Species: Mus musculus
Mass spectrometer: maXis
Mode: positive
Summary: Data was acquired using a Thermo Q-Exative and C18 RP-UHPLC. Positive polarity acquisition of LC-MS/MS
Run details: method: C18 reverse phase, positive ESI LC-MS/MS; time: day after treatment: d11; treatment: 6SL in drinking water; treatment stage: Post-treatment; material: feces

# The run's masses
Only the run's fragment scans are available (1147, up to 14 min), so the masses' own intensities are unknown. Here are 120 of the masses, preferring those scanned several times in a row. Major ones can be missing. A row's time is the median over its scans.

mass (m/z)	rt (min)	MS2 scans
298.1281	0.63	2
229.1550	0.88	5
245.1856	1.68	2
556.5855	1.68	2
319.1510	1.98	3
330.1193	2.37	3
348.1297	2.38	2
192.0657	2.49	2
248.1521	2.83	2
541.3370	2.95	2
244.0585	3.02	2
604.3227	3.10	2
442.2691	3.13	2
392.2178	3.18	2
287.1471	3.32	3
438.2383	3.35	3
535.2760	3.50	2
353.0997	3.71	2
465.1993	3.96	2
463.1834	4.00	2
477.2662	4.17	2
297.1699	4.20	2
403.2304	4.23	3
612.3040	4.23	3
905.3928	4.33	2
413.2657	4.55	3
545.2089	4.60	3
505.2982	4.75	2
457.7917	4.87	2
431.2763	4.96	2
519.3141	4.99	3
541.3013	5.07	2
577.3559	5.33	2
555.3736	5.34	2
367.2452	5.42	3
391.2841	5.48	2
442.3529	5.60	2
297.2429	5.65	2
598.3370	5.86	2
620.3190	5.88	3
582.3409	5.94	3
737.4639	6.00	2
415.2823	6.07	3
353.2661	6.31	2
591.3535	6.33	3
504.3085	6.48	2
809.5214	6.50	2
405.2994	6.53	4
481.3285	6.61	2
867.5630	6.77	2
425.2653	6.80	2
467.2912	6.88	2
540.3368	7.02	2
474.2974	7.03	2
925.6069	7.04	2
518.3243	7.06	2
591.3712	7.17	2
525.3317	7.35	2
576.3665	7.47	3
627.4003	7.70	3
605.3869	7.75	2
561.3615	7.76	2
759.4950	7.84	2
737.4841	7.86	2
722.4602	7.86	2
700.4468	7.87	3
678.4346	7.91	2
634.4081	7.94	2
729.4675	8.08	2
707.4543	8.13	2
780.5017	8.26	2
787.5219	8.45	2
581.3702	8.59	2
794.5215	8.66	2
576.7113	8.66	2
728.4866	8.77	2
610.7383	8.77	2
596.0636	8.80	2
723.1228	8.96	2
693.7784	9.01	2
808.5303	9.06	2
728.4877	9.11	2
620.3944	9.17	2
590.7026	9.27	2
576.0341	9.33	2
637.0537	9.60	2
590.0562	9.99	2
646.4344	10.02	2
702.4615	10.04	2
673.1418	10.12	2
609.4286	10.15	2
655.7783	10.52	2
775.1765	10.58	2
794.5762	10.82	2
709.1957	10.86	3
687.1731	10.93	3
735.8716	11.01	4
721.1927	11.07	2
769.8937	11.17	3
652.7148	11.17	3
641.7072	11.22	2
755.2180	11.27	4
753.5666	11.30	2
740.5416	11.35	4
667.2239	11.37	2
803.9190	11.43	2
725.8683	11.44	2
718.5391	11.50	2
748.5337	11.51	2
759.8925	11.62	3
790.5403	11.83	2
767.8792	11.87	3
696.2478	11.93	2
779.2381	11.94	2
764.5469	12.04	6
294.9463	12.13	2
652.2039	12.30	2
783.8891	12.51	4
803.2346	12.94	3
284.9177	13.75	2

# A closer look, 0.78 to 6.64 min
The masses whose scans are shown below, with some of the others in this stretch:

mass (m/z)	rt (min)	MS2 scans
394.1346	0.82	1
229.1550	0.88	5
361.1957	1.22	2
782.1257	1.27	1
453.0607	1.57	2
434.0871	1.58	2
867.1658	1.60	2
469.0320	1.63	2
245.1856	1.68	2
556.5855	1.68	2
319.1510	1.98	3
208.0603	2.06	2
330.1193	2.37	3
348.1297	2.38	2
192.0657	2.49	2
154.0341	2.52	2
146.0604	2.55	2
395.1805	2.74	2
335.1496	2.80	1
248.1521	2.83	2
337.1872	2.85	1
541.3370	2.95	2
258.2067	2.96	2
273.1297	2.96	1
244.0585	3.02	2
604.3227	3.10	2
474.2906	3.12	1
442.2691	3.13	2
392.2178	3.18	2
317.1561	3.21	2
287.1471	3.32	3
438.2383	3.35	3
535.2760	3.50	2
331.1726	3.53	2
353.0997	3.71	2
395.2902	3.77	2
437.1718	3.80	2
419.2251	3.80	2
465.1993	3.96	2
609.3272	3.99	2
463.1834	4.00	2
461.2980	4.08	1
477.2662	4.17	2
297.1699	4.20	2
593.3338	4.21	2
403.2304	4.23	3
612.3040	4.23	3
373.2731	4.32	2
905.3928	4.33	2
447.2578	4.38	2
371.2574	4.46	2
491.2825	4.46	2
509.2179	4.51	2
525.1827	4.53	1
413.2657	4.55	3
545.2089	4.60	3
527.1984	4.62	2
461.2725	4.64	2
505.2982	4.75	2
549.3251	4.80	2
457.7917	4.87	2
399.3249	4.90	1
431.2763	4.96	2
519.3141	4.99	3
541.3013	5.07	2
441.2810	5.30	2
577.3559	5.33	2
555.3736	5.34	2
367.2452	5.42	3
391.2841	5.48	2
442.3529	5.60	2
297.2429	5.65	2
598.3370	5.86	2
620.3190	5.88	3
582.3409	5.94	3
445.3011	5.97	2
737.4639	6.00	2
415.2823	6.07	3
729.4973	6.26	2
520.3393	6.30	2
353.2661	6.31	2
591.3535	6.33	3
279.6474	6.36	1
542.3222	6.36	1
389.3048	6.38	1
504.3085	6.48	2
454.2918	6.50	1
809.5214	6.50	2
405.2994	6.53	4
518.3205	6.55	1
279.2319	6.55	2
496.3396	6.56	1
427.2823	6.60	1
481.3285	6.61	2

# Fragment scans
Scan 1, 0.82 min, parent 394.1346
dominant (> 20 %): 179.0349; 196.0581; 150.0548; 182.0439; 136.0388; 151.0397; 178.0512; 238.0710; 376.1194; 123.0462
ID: Best ion formula, uncertain: C15H24NO11+.
Annotated peaks: 150.0548 C8H8NO2+ | 151.0397 C8H7O3+ | 182.0439 C8H8NO4+

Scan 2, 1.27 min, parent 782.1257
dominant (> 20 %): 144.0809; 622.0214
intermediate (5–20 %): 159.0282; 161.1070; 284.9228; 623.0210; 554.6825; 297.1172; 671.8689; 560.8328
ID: Fragments with one fitting formula: 161.1070 C10H13N2+, 144.0809 C10H10N+.

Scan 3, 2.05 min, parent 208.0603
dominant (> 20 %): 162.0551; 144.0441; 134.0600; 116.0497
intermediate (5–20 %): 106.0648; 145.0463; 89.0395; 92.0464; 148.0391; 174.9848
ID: C10H10NO4+; most likely C10H9NO4 as [M+H]+. No structure assigned.
Annotated peaks: 89.0395 C7H5+ | 106.0648 C7H8N+ | 116.0497 C8H6N+ | 134.0600 C8H8NO+ | 144.0441 C9H6NO+ | 148.0391 C8H6NO2+ | 162.0551 C9H8NO2+
Possible structures for C10H9NO4 [M+H]+ (probability): 2-(7-hydroxy-2-oxo-1,3-dihydroindol-3-yl)acetic acid, O=C(O)CC1C(=O)Nc2c(O)cccc21: 14% | 2-(6-hydroxy-2-oxo-1,3-dihydroindol-3-yl)acetic acid, O=C(O)CC1C(=O)Nc2cc(O)ccc21: 5% | 2-(5-hydroxy-2-oxo-1,3-dihydroindol-3-yl)acetic acid, O=C(O)CC1C(=O)Nc2ccc(O)cc21 (in silico): 3% | none of these: 78%

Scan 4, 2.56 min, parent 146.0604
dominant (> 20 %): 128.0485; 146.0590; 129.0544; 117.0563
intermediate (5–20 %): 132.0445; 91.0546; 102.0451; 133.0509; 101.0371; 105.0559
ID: Ion formula C9H8NO+; adduct and structure open. Possibly formed in the source.
Annotated peaks: 91.0546 C7H7+ | 117.0563 C8H7N+• | 128.0485 C9H6N+ | 132.0445 C8H6NO+ | 146.0590 C9H8NO+ precursor

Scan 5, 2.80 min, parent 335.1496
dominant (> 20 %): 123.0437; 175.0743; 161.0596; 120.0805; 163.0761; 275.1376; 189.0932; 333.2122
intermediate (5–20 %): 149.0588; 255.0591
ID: Fragments with one fitting formula: 120.0805 C8H10N+.

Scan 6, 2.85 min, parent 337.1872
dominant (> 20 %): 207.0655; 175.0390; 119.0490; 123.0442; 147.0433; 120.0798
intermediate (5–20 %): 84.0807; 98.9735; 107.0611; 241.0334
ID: Best ion formula, uncertain: C16H25N4O4+.
Annotated peaks: 84.0807 C5H10N+ | 107.0611 C6H7N2+ | 119.0490 C8H7O+ | 120.0798 C8H10N+ | 123.0442 C7H7O2+ | 147.0433 C9H7O2+ | 175.0390 C10H7O3+ | 207.0655 C11H11O4+

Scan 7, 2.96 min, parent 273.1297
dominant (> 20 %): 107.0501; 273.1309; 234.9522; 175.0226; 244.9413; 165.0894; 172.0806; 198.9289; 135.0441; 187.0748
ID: Unassigned.

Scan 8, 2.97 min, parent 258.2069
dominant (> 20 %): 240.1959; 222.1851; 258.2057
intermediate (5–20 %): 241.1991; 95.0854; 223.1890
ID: C14H28NO3+; most likely C14H27NO3 as [M+H]+. No structure assigned.
Annotated peaks: 95.0854 C7H11+ | 222.1851 C14H24NO+ | 240.1959 C14H26NO2+ | 258.2057 C14H28NO3+ precursor
Possible structures for C14H27NO3 [M+H]+ (probability): CC1NC(CCCCCCCC(=O)O)CCC1O: 12% | none of these: 88%

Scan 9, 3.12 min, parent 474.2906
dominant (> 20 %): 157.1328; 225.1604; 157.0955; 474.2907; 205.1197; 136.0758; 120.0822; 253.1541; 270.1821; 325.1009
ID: Fragments with one fitting formula: 136.0758 C8H10NO+.

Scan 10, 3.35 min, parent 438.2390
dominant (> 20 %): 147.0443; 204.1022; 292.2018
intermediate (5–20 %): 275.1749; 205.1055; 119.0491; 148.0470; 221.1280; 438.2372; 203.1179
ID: Dicoumaroyl Spermidine, C25H31N3O4, [M+H]+, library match (level 2). SMILES O=C(C=Cc1ccc(O)cc1)NCCCCNCCCNC(=O)C=Cc1ccc(O)cc1.
Annotated peaks: 119.0491 C8H7O+ from *C=Cc1ccc(O)cc1 | 147.0443 C9H7O2+ coumaroyl acylium | 203.1179 C12H15N2O+ | 204.1022 C12H14NO2+ from *CCCNC(=O)C=Cc1ccc(O)cc1 | 221.1280 C12H17N2O2+ from *NCCCNC(=O)C=Cc1ccc(O)cc1 | 275.1749 C16H23N2O2+ | 292.2018 C16H26N3O2+ | 438.2372 C25H32N3O4+ precursor

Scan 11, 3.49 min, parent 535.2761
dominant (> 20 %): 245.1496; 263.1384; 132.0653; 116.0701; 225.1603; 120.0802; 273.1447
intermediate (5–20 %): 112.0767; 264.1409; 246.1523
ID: C26H39N4O8+; most likely C26H38N4O8 as [M+H]+. No structure assigned.
Annotated peaks: 116.0701 C5H10NO2+ | 120.0802 C8H10N+ | 132.0653 C5H10NO3+ | 225.1603 C12H21N2O2+ | 245.1496 C11H21N2O4+ | 263.1384 C14H19N2O3+ | 273.1447 C12H21N2O5+

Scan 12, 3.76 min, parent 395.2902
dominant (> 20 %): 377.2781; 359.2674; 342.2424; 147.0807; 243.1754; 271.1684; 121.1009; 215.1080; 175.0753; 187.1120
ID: Best ion formula, uncertain: C22H39N2O4+.
Annotated peaks: 121.1009 C9H13+ | 147.0807 C10H11O+ | 175.0753 C11H11O2+ | 187.1120 C13H15O+ | 342.2424 C22H32NO2+ | 359.2674 C22H35N2O2+ | 377.2781 C22H37N2O3+

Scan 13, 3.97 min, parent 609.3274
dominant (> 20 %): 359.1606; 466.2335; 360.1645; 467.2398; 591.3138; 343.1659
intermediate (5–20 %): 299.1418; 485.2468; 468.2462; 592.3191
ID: C33H45N4O7+; most likely C33H44N4O7 as [M+H]+. No structure assigned.
Annotated peaks: 299.1418 C22H19O+ | 343.1659 C19H23N2O4+ | 359.1606 C19H23N2O5+ | 466.2335 C26H32N3O5+ | 467.2398 C28H35O6+ | 468.2462 C26H34N3O5+ | 591.3138 C33H43N4O6+

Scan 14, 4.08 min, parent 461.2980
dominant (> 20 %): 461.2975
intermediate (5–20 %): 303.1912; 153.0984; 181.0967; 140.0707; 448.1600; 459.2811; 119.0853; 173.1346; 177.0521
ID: Fragments with one fitting formula: 140.0707 C7H10NO2+, 119.0853 C9H11+.

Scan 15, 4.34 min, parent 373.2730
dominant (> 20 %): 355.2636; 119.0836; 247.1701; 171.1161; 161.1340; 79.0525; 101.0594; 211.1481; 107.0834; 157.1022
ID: Ion formula C24H37O3+; adduct and structure open.

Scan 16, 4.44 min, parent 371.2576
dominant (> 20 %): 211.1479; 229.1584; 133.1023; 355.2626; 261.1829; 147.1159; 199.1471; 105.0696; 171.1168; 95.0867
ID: Ion formula C24H35O3+; adduct and structure open.
Annotated peaks: 105.0696 C8H9+ | 147.1159 C11H15+ | 171.1168 C13H15+ | 199.1471 C15H19+ | 211.1479 C16H19+ | 229.1584 C16H21O+ | 261.1829 C17H25O2+

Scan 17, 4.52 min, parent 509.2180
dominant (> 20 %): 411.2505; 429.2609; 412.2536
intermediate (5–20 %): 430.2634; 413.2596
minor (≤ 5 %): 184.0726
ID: C24H38NaO8S+; most likely C24H38O8S as [M+Na]+. No structure assigned.
Annotated peaks: 411.2505 C24H36NaO4+ | 429.2609 C24H38NaO5+
Possible structures for C24H38O8S [M+Na]+ (probability): CC(CCC(=O)O)C1CCC2C3C(O)CC4CC(OS(=O)(=O)O)CCC4(C)C3CC(=O)C12C (in silico): 13% | CC(CCC(=O)O)C1CCC2C3C(OS(=O)(=O)O)CC4CC(=O)CCC4(C)C3CC(O)C12C: 13% | CC(CCC(=O)O)C1CCC2C3C(=O)CC4CC(O)CCC4(C)C3CC(OS(=O)(=O)O)C12C (in silico): 3% | none of these: 71%

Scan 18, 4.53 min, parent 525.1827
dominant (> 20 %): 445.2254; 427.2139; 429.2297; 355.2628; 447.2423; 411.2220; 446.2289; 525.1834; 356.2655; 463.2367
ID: Precursor loses SO3 to 445.2254.

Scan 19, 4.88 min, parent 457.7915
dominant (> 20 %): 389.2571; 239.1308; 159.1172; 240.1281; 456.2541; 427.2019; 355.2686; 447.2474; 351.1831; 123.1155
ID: Fragments with one fitting formula: 159.1172 C12H15+.

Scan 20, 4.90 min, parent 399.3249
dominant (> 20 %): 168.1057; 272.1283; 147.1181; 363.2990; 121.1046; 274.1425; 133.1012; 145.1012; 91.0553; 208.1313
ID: Best ion formula, uncertain: C27H43O2+. Some main peaks are unassigned, so the spectrum may be mixed.

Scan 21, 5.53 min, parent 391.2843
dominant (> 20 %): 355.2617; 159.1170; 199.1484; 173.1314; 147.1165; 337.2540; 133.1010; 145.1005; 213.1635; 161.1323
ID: C24H39O4+; most likely C24H38O4 as [M+H]+. No structure assigned.
Annotated peaks: 133.1010 C10H13+ | 145.1005 C11H13+ | 147.1165 C11H15+ | 159.1170 C12H15+ | 161.1323 C12H17+ | 173.1314 C13H17+ | 199.1484 C15H19+ | 213.1635 C16H21+ | 337.2540 C24H33O+ | 355.2617 C24H35O2+
Possible structures (probability): CC(CCC(=O)O)C1CCC2C3CC(=O)C4CC(O)CCC4(C)C3CCC12C as [M+H]+: 16% | 3beta,7beta-Dihydroxychol-5-en-24-oic Acid, CC(CCC(=O)O)C1CCC2C3C(O)C=C4CC(O)CCC4(C)C3CCC12C as [M+H]+: 6% | Muricholic acid, CC(CCC(=O)O)C1CCC2C3C(O)C(O)C4CC(O)CCC4(C)C3CCC12C as [M+H-H2O]+: 4% | 12alpha-hydroxy-3-oxo-5beta-cholan-24-oate, CC(CCC(=O)O)C1CCC2C3CCC4CC(=O)CCC4(C)C3CC(O)C12C as [M+H]+: 4% | none of these: 70%

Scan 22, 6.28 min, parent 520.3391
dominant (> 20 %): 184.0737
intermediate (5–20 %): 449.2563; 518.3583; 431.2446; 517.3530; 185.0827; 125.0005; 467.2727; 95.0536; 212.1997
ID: A weak lead: LPC 18:2, C26H50NO7P, [M+H]+.
Annotated peaks: 125.0005 C2H6O4P+ | 184.0737 C5H15NO4P+ | 212.1997 C13H26NO+

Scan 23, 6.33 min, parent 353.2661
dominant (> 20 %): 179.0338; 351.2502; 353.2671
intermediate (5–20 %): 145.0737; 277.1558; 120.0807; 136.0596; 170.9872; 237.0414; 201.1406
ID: Fragments with one fitting formula: 120.0807 C8H10N+.

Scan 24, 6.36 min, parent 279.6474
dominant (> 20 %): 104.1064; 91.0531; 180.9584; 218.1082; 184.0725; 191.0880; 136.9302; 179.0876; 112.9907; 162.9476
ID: Not annotated.

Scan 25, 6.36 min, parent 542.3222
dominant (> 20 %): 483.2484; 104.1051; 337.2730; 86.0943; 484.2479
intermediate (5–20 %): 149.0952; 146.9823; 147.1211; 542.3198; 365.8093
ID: Appears at about the same time as scan 22, and together they fit one molecule, C26H50NO7P, as [M+H]+ there and [M+Na]+ here. That would make the ion C26H50NNaO7P+.

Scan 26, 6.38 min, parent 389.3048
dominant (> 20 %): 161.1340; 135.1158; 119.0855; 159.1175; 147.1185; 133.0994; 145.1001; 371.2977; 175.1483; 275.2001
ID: Fragments with one fitting formula: 159.1175 C12H15+, 145.1001 C11H13+, 119.0855 C9H11+.

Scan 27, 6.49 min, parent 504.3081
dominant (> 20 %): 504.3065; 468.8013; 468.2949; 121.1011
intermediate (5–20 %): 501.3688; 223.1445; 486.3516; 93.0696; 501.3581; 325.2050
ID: Fragments with one fitting formula: 121.1011 C9H13+, 93.0696 C7H9+.

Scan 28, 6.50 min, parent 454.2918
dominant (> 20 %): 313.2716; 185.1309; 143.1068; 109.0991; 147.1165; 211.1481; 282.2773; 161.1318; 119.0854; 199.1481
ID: [M+H]+ of LPE 16:0, C21H44NO7P (rule-based lipid annotation).
Annotated peaks: 119.0854 C9H11+ | 143.1068 C8H15O2+ | 147.1165 C11H15+ | 161.1318 C12H17+ | 199.1481 C15H19+ | 211.1481 C16H19+ | 282.2773 C18H36NO+ | 313.2716 C19H37O3+

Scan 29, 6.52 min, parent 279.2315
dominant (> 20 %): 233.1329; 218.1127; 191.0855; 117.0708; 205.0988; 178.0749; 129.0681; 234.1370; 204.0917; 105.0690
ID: Ion formula C18H31O2+; adduct and structure open. A better scan would help confirm this. Some main peaks are unassigned, so the spectrum may be mixed.

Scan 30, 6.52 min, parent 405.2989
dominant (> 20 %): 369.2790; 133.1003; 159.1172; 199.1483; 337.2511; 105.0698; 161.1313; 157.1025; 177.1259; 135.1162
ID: Ion formula C25H41O4+; adduct and structure open.
Annotated peaks: 105.0698 C8H9+ | 133.1003 C10H13+ | 135.1162 C10H15+ | 159.1172 C12H15+ | 161.1313 C12H17+ | 199.1483 C15H19+ | 337.2511 C24H33O+ | 369.2790 C25H37O2+

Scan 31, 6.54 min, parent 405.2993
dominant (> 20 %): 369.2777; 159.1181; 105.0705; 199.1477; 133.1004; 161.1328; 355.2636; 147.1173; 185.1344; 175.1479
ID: C25H41O4+; most likely C25H40O4 as [M+H]+. No structure assigned.
Annotated peaks: 105.0705 C8H9+ | 133.1004 C10H13+ | 147.1173 C11H15+ | 161.1328 C12H17+ | 175.1479 C13H19+ | 199.1477 C15H19+ | 355.2636 C24H35O2+ | 369.2777 C25H37O2+
Possible structures for C25H40O4 [M+H]+ (probability): 7b-Hydroxy-3-oxo-5b-cholan-24-oate, COC(=O)CCC(C)C1CCC2C3C(O)CC4CC(=O)CCC4(C)C3CCC12C: 17% | COC(=O)CCC(C)C1CCC2C3CC(=O)C4CC(O)CCC4(C)C3CCC12C: 5% | COC(=O)CCC(C)C1CCC2C3CCC4CC(=O)CCC4(C)C3CC(O)C12C: 4% | none of these: 74%

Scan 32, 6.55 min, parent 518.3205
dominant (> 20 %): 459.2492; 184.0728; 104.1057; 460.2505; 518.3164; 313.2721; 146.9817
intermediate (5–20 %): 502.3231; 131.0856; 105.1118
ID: Likely the lipid LPC 16:0 (C24H50NO7P, [M+Na]+).
Annotated peaks: 131.0856 C10H11+ | 146.9817 C2H5NaO4P+ | 313.2721 C19H37O3+ | 459.2492 C21H41NaO7P+ | 518.3164 C24H50NNaO7P+ precursor

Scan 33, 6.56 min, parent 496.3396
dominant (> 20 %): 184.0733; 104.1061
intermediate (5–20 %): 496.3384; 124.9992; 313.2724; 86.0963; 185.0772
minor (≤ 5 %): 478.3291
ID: Comes out with scan 32, and the two masses fit one molecule, C24H50NO7P, as [M+Na]+ there and [M+H]+ here. Fragments are those of a lysophosphatidylcholine. Mass fits LPC 16:0, C24H50NO7P, as [M+H]+.
Annotated peaks: 86.0963 C5H12N+ | 104.1061 C5H14NO+ | 124.9992 C2H6O4P+ | 184.0733 C5H15NO4P+ | 313.2724 C19H37O3+ | 478.3291 C24H49NO6P+ | 496.3384 C24H51NO7P+ precursor

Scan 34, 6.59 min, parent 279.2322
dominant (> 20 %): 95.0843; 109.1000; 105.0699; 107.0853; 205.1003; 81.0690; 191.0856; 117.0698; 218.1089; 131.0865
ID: Ion formula C18H31O2+; adduct and structure open. Some main peaks are unassigned, so the spectrum may be mixed.

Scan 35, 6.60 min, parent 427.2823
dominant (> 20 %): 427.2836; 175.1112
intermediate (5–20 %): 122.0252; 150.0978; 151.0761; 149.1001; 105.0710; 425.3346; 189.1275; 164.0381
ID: Elutes with scan 31, and the two masses fit one molecule, C25H40O4, as [M+H]+ there and [M+Na]+ here. The ion is then C25H40NaO4+.

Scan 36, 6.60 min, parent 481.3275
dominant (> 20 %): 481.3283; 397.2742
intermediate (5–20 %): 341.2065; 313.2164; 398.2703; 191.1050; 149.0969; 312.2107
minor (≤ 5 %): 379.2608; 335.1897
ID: Best ion formula, uncertain: C26H45N2O6+. This spectrum alone may not be enough to confirm it.

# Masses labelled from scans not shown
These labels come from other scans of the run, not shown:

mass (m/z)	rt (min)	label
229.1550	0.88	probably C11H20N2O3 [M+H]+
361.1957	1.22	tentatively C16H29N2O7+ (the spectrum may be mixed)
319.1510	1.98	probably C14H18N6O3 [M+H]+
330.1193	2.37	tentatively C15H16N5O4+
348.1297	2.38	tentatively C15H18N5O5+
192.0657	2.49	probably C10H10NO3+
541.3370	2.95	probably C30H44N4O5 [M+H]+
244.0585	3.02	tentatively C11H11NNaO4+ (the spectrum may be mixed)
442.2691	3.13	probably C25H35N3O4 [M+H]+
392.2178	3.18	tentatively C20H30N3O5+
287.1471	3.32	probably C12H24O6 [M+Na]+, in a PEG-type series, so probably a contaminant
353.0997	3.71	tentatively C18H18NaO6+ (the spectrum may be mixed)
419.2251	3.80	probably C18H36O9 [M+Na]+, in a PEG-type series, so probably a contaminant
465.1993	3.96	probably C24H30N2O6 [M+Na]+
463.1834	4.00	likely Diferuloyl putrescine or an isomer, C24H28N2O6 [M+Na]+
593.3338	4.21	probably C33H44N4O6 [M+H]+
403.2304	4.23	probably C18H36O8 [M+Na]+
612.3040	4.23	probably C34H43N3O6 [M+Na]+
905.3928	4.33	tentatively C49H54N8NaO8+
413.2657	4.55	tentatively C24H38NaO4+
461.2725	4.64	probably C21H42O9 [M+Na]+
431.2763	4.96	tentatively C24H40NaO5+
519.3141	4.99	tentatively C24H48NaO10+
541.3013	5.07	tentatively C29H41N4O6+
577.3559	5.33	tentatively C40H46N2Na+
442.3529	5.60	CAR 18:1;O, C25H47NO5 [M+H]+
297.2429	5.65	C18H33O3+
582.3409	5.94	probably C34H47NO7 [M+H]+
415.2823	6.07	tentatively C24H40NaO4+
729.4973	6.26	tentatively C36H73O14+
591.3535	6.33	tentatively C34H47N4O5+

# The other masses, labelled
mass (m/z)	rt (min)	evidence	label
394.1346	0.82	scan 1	tentatively C15H24NO11+
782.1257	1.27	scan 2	unlabelled
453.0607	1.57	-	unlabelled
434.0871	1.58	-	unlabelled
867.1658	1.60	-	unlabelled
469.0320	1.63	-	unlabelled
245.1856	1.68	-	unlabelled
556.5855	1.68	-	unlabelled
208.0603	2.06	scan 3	probably C10H9NO4 [M+H]+
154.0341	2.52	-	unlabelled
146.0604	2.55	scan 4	C9H8NO+
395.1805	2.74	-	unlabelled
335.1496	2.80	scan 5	unlabelled
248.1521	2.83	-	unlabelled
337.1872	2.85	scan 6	tentatively C16H25N4O4+
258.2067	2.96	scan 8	probably C14H27NO3 [M+H]+
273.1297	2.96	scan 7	unlabelled
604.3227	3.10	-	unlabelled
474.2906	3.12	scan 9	unlabelled
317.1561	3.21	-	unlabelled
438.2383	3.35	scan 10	putatively Dicoumaroyl Spermidine, C25H31N3O4 [M+H]+
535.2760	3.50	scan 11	probably C26H38N4O8 [M+H]+
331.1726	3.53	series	probably an ethoxylated polymer, in a series with steps of C2H4O
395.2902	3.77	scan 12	tentatively C22H39N2O4+
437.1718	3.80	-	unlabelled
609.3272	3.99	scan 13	probably C33H44N4O7 [M+H]+
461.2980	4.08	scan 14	unlabelled
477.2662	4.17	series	probably an ethoxylated polymer, in a series with steps of C2H4O
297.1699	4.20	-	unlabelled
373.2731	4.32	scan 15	probably C24H37O3+
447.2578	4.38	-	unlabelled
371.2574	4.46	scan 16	C24H35O3+
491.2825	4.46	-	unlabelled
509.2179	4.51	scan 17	probably C24H38O8S [M+Na]+
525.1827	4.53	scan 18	unlabelled
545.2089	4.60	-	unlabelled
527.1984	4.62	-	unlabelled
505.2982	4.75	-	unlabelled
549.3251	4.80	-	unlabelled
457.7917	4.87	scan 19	unlabelled
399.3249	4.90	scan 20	tentatively C27H43O2+ (the spectrum may be mixed)
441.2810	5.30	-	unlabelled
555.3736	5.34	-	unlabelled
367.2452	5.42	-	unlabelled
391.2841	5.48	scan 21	probably C24H38O4 [M+H]+
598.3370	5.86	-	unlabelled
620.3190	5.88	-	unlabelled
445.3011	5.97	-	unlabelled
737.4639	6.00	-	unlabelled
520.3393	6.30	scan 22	tentatively LPC 18:2, C26H50NO7P [M+H]+
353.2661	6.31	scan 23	unlabelled
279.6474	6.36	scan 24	unlabelled
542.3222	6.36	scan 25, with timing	probably [M+Na]+ of the molecule that gives 520.3393 (tentatively LPC 18:2)
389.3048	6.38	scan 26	unlabelled
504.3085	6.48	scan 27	unlabelled
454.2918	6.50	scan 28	LPE 16:0, C21H44NO7P [M+H]+
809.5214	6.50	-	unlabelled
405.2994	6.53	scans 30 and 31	probably C25H40O4 [M+H]+
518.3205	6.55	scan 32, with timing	probably [M+Na]+ of the molecule that gives 496.3396 (LPC 16:0)
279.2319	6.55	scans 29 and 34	probably C18H31O2+ (the spectrum may be mixed)
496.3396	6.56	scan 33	LPC 16:0, C24H50NO7P [M+H]+
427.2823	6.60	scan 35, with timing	probably [M+Na]+ of the molecule that gives 405.2994 (C25H40O4)
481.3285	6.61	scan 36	tentatively C26H45N2O6+

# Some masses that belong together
- At 6.30 min, 2 masses probably come from one molecule, tentatively LPC 18:2 (C26H50NO7P): 520.3393 [M+H]+ and 542.3222 [M+Na]+.
- At 6.53 min, 2 masses probably come from one molecule, C25H40O4: 405.2994 [M+H]+ and 427.2823 [M+Na]+.
- At 6.56 min, 2 masses probably come from one molecule, LPC 16:0 (C24H50NO7P): 496.3396 [M+H]+ and 518.3205 [M+Na]+.